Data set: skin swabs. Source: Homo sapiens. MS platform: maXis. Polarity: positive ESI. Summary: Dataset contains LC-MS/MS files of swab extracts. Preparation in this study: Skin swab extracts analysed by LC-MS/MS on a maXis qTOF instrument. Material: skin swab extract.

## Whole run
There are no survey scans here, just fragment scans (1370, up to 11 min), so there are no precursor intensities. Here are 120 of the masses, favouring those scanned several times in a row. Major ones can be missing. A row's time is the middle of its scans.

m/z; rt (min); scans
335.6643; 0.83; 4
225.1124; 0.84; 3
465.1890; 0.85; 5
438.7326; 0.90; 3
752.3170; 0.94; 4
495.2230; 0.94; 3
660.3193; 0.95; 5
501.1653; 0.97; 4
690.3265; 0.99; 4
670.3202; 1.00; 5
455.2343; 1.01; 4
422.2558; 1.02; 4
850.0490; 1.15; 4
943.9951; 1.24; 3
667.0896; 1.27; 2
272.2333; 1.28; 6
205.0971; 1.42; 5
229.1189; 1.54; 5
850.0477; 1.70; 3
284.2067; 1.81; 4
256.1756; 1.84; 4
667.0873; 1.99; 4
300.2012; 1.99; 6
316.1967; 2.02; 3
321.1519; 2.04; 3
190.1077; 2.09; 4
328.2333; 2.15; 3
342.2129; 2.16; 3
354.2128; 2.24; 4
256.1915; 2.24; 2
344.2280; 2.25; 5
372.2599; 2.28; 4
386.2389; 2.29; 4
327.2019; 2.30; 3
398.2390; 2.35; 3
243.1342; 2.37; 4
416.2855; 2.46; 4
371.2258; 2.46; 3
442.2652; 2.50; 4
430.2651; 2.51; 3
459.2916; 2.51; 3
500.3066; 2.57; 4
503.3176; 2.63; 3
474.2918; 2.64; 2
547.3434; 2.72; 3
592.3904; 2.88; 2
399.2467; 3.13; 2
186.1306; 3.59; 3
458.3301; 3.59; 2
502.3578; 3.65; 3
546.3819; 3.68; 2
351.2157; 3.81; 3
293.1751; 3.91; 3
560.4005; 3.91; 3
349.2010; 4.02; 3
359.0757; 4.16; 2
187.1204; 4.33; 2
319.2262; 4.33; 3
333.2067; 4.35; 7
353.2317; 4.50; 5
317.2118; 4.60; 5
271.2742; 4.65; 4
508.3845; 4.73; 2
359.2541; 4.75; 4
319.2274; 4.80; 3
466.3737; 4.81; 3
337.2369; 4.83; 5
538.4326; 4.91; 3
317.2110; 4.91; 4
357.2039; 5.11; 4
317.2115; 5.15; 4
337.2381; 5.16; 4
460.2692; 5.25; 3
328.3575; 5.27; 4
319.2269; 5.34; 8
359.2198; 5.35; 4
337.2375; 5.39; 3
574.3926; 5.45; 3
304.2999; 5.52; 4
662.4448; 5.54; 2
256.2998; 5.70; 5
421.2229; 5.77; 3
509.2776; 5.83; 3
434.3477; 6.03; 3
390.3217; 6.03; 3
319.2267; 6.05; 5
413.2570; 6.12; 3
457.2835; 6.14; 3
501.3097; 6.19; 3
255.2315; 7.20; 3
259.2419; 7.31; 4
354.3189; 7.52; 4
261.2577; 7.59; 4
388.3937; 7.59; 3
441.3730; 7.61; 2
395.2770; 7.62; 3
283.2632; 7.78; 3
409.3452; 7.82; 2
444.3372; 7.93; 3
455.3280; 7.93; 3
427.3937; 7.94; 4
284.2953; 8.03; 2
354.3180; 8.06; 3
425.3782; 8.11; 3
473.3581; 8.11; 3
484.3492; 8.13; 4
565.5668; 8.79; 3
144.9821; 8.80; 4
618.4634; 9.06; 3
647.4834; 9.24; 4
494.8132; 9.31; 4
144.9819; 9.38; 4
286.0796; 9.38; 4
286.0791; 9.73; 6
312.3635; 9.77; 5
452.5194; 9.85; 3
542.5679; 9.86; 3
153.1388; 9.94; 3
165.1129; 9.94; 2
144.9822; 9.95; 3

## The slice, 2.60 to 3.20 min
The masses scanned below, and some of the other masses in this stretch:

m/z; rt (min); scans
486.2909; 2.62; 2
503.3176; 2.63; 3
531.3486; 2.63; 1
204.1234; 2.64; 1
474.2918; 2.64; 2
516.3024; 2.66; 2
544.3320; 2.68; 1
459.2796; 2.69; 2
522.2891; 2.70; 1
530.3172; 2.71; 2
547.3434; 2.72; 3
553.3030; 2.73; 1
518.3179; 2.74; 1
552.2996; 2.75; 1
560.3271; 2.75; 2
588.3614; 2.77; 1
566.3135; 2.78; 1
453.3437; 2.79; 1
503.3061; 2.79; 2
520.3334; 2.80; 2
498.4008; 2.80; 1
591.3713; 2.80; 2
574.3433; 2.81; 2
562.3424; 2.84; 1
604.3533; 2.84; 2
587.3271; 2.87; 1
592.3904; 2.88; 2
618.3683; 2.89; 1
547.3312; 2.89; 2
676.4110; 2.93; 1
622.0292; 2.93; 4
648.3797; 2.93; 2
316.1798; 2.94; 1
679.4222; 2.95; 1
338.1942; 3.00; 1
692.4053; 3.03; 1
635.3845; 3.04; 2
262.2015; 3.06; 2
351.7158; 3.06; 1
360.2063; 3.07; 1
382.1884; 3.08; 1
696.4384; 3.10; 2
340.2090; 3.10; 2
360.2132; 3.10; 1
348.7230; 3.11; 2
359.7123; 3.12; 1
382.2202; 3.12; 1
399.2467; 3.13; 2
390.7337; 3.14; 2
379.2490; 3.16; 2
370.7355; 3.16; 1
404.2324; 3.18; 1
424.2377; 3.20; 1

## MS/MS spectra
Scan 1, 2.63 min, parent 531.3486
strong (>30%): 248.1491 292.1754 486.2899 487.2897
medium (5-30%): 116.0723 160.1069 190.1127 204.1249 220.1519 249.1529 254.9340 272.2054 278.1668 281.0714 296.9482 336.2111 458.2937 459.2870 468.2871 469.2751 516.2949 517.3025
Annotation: Mass differences fit C2H7N to 486.2899. By mass alone: 116.0723 C5H10NO2+.

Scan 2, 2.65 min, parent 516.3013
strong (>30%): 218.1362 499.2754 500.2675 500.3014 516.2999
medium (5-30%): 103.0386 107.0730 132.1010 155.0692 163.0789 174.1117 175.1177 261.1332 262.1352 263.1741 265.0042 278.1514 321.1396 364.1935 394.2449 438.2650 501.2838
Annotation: Mass differences fit NH3 to 499.2754. Formula candidates: C26H46NO7S+ 0.39.

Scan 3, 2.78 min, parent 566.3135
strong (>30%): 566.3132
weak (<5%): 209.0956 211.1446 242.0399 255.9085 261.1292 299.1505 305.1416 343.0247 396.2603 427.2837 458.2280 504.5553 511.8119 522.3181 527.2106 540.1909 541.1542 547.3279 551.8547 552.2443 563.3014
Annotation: Ion formula probably C24H49NNaO12+. This ion alone may not settle the call.

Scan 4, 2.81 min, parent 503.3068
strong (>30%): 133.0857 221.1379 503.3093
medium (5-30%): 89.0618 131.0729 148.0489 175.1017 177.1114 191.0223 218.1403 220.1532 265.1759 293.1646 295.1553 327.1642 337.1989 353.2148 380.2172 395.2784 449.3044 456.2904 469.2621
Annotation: Likely undecaethylene glycol, OCCOCCOCCOCCOCCOCCOCCOCCOCCOCCOCCO (C22H46O12, [M+H]+).

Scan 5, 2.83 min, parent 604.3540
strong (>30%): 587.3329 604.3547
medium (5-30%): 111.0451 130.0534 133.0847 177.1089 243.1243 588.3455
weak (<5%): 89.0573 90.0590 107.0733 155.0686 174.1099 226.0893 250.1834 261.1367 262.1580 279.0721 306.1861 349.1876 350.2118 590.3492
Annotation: Likely formula C26H50O14 ([M+NH4]+, ion C26H54NO14+). A better scan would help confirm this. Estimated probability 0.83.
Ranked candidates for C26H50O14 [M+NH4]+: OCCOCCOCCOCCOCCOC1COC2C(OCCOCCOCCOCCOCCO)COC12 (in silico), p=8%; O=C(CCCCC(=O)OCCOCCOCCOCCOCCO)OCCOCCOCCOCCOCCO (in silico), p=3%; none of these, p=89%
Assigned peaks: m/z 111.0451 C6H7O2+; m/z 133.0847 C6H13O3+; m/z 155.0686 C8H11O3+; m/z 226.0893 C7H16NO7+; m/z 243.1243 C12H19O5+; m/z 262.1580 C19H20N+; m/z 279.0721 C10H15O9+; m/z 306.1861 C21H24NO+; m/z 587.3329 C26H51O14+ (loss of NH3); m/z 604.3547 C26H54NO14+ (precursor)

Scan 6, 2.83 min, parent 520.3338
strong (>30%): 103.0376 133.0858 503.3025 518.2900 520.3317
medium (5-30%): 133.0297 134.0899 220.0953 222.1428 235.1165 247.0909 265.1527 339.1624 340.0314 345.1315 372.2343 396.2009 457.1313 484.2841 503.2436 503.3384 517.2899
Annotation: Comes out with scan 4, and together they fit one molecule, C22H46O12, as [M+H]+ there and [M+NH4]+ here. So this ion is probably C22H50NO12+.

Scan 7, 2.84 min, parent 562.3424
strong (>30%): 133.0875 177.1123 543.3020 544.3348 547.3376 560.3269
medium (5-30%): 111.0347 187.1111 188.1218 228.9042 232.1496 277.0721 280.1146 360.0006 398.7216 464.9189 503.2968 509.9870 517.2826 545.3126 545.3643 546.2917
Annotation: Mass differences fit NH3 to 545.3126, H2O to 544.3348, C2H7N to 517.2826.

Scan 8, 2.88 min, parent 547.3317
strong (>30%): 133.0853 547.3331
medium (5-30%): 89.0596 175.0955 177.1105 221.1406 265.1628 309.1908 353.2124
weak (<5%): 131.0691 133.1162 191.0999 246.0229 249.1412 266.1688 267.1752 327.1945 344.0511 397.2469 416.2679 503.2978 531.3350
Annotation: Likely dodecaethylene glycol, OCCOCCOCCOCCOCCOCCOCCOCCOCCOCCOCCOCCO (C24H50O13, [M+H]+). Estimated probability 0.82. Likely class: Organooxygen compounds.
Ranked candidates for C24H50O13 [M+H]+: dodecaethylene glycol, OCCOCCOCCOCCOCCOCCOCCOCCOCCOCCOCCOCCO, p=82%; none of these, p=18%
Assigned peaks: m/z 89.0596 C4H9O2+ (*CCOCCO); m/z 131.0691 C6H11O3+; m/z 133.0853 C6H13O3+ (*CCOCCOCCO); m/z 175.0955 C8H15O4+; m/z 177.1105 C8H17O4+ (*CCOCCOCCOCCO); m/z 221.1406 C10H21O5+ (*CCOCCOCCOCCOCCO); m/z 265.1628 C12H25O6+ (*CCOCCOCCOCCOCCOCCO); m/z 267.1752 C19H23O+; m/z 309.1908 C14H29O7+ (*CCOCCOCCOCCOCCOCCOCCO); m/z 353.2124 C16H33O8+ (*CCOCCOCCOCCOCCOCCOCCOCCO); m/z 397.2469 C18H37O9+ (*CCOCCOCCOCCOCCOCCOCCOCCOCCO); m/z 547.3331 C24H51O13+ (precursor)

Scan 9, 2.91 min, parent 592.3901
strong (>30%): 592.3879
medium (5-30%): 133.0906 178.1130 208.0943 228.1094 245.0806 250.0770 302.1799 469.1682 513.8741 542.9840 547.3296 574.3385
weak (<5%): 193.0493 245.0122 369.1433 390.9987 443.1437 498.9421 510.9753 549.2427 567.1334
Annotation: Ion formula probably C26H58NO13+. A better scan would help confirm this.

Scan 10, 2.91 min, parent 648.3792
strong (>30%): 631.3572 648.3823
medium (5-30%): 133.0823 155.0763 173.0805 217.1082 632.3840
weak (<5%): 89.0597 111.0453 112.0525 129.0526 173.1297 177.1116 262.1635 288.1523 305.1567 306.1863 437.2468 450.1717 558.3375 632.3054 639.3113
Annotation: Mass differences fit NH3 to 631.3572. By mass alone: 89.0597 C4H9O2+.

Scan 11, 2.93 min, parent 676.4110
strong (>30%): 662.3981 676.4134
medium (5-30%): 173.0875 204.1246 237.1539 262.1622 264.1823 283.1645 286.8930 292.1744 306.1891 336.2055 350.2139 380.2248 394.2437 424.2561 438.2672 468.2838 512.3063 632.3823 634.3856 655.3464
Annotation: Formula candidates: C30H62NO15+ 0.08.

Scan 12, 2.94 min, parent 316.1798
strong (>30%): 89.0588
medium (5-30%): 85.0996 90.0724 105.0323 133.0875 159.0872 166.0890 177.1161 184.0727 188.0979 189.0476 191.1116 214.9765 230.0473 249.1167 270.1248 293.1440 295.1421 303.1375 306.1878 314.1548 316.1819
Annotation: By mass alone: 89.0588 C4H9O2+, 85.0996 C6H13+.

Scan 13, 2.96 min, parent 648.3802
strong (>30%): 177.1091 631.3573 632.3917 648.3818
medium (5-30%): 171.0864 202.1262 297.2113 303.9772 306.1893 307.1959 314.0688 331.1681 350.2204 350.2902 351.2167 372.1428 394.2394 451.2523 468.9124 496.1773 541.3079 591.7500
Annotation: Mass differences fit NH3 to 631.3573. Formula candidates: C32H55N3NaO9+ 0.09.

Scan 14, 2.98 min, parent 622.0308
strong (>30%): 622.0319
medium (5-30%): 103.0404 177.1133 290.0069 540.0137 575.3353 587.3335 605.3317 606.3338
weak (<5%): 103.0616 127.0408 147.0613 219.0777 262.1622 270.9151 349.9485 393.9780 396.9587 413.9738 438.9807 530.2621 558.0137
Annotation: Mass differences fit CH2O2 + H2O to 558.0137.

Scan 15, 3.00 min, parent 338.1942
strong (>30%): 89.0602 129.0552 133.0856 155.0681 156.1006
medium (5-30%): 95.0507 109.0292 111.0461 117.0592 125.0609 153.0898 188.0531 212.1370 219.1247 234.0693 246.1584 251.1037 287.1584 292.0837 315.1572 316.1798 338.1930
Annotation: By mass alone: 95.0507 C6H7O+, 89.0602 C4H9O2+.

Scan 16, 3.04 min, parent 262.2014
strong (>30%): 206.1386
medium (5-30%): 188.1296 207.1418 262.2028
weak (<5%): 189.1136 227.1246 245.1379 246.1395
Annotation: Likely formula C13H27NO4 ([M+H]+, ion C13H28NO4+). Estimated probability 0.77.
Assigned peaks: m/z 188.1296 C9H18NO3+ (loss of C4H10O); m/z 206.1386 C9H20NO4+ (loss of C4H8); m/z 262.2028 C13H28NO4+ (precursor)

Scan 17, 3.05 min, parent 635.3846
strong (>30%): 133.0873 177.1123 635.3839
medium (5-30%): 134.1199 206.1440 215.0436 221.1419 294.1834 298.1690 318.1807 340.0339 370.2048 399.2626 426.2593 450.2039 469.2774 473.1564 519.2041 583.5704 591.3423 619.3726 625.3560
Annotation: Ion formula probably C28H59O15+. A better scan would help confirm this.

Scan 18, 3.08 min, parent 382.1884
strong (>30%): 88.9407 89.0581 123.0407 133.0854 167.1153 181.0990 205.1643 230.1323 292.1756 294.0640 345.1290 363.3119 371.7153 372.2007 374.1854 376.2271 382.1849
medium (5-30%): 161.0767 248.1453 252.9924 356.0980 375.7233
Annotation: By mass alone: 89.0581 C4H9O2+.

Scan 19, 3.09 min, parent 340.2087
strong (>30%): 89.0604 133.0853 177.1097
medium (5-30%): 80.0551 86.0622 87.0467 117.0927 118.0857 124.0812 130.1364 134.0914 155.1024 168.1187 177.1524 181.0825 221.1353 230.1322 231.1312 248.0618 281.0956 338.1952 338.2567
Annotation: By mass alone: 118.0857 C5H12NO2+, 117.0927 C6H13O2+, 89.0604 C4H9O2+.

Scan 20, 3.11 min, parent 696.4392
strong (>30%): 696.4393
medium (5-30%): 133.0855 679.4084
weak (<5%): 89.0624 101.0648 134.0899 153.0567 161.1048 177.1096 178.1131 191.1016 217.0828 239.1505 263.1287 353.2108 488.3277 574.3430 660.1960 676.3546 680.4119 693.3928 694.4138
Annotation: Likely HO-PEG15-OH, OCCOCCOCCOCCOCCOCCOCCOCCOCCOCCOCCOCCOCCOCCOCCO (C30H62O16, [M+NH4]+). A better scan would help confirm this. Estimated probability 0.77.
Ranked candidates for C30H62O16 [M+NH4]+: HO-PEG15-OH, OCCOCCOCCOCCOCCOCCOCCOCCOCCOCCOCCOCCOCCOCCOCCO, p=77%; none of these, p=23%
Assigned peaks: m/z 133.0855 C6H13O3+ (*CCOCCOCCO); m/z 239.1505 C10H23O6+ (*OCCOCCOCCOCCOCCO); m/z 263.1287 C15H19O4+; m/z 353.2108 C23H29O3+; m/z 679.4084 C30H63O16+ (loss of NH3); m/z 696.4393 C30H66NO16+ (precursor)

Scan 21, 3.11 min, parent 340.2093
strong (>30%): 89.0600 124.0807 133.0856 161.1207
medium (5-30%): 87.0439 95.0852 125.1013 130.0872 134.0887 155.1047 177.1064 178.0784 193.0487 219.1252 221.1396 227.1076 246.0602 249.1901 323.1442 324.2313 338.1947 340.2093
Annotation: By mass alone: 89.0600 C4H9O2+, 87.0439 C4H7O2+. Formula candidates: C18H30NO5+ 0.13.

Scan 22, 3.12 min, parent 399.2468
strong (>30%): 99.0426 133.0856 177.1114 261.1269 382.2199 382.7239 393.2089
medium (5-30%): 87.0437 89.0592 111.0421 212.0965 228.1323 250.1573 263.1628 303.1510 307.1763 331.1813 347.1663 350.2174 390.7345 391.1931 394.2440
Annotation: Mass differences fit NH3 to 382.2199, C5H8 to 331.1813. By mass alone: 89.0592 C4H9O2+, 87.0437 C4H7O2+.

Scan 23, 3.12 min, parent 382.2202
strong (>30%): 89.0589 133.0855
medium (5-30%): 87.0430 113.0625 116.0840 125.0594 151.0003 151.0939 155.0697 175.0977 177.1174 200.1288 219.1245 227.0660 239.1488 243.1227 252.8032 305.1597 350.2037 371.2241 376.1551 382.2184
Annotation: By mass alone: 89.0589 C4H9O2+, 87.0430 C4H7O2+.

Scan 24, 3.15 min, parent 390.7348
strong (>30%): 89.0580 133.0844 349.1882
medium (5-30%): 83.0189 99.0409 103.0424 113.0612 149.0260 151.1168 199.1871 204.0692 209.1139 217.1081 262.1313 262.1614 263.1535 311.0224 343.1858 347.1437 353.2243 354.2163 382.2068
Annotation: By mass alone: 113.0612 C6H9O2+, 89.0580 C4H9O2+.

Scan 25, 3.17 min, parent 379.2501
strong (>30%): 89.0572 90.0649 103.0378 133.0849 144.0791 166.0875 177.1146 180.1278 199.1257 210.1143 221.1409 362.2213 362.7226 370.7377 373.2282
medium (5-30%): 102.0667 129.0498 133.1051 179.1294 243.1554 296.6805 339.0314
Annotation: Mass differences fit NH3 to 362.2213. By mass alone: 103.0378 C4H7O3+.

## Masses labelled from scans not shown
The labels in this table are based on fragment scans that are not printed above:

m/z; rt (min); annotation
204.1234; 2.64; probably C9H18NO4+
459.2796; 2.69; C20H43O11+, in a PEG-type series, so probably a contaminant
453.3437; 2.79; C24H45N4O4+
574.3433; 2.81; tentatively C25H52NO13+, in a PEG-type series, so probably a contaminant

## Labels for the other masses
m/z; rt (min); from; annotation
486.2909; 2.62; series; likely an ethoxylated polymer, one of a series with steps of C2H4O
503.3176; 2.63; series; likely an ethoxylated polymer, one of a series with steps of C2H4O
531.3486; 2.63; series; likely an ethoxylated polymer, one of a series with steps of C2H4O
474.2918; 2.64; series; likely an ethoxylated polymer, one of a series with steps of C2H4O
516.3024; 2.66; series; likely an ethoxylated polymer, one of a series with steps of C2H4O
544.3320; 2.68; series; likely an ethoxylated polymer, one of a series with steps of C2H4O
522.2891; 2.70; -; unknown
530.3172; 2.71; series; likely an ethoxylated polymer, one of a series with steps of C2H4O
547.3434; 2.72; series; likely an ethoxylated polymer, one of a series with steps of C2H4O
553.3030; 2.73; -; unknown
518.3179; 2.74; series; likely an ethoxylated polymer, one of a series with steps of C2H4O
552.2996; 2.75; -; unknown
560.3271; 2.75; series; likely an ethoxylated polymer, one of a series with steps of C2H4O
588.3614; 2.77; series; likely an ethoxylated polymer, one of a series with steps of C2H4O
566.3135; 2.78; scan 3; tentatively C24H49NNaO12+
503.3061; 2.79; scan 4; likely undecaethylene glycol, C22H46O12 [M+H]+, usually a lab contaminant
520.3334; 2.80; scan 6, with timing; probably [M+NH4]+ of the molecule that gives 503.3061 (likely undecaethylene glycol), usually a lab contaminant
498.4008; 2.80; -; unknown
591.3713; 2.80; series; likely an ethoxylated polymer, one of a series with steps of C2H4O
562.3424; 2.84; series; likely an ethoxylated polymer, one of a series with steps of C2H4O
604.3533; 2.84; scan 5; probably C26H50O14 [M+NH4]+, in a PEG-type series, so probably a contaminant
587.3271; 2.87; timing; probably [M+H]+ of the molecule that gives 604.3533 (C26H50O14), in a PEG-type series, so probably a contaminant
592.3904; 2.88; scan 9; tentatively C26H58NO13+, in a PEG-type series, so probably a contaminant
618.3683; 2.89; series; likely an ethoxylated polymer, one of a series with steps of C2H4O
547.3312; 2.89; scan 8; likely dodecaethylene glycol, C24H50O13 [M+H]+, usually a lab contaminant
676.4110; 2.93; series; likely an ethoxylated polymer, one of a series with steps of C2H4O
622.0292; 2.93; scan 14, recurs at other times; unknown (perhaps background, or a peak's tail)
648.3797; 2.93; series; likely an ethoxylated polymer, one of a series with steps of C2H4O
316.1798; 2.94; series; likely an ethoxylated polymer, one of a series with steps of C2H4O
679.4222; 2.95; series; likely an ethoxylated polymer, one of a series with steps of C2H4O
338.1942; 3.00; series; likely an ethoxylated polymer, one of a series with steps of C2H4O
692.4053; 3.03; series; likely an ethoxylated polymer, one of a series with steps of C2H4O
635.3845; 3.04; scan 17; tentatively C28H59O15+, in a PEG-type series, so probably a contaminant
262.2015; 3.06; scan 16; probably C13H27NO4 [M+H]+
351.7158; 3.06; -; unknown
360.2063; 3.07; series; likely an ethoxylated polymer, one of a series with steps of C2H4O
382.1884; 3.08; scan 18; unknown
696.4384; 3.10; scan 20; likely HO-PEG15-OH, C30H62O16 [M+NH4]+, usually a lab contaminant
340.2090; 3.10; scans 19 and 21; unknown
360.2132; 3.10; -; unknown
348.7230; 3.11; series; likely an ethoxylated polymer, one of a series with steps of C2H4O
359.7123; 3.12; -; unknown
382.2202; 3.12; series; likely an ethoxylated polymer, one of a series with steps of C2H4O
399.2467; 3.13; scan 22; unknown
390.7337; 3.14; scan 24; unknown
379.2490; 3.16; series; likely an ethoxylated polymer, one of a series with steps of C2H4O
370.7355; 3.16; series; likely an ethoxylated polymer, one of a series with steps of C2H4O
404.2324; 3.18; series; likely an ethoxylated polymer, one of a series with steps of C2H4O
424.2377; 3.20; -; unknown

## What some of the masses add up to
- At 2.79 min, 2 masses probably come from one molecule, likely undecaethylene glycol (C22H46O12), usually a lab contaminant: 503.3061 [M+H]+ and 520.3334 [M+NH4]+.
- At 2.84 min, 2 masses probably come from one molecule, C26H50O14, in a PEG-type series, so probably a contaminant: 604.3533 [M+NH4]+ and 587.3271 [M+H]+.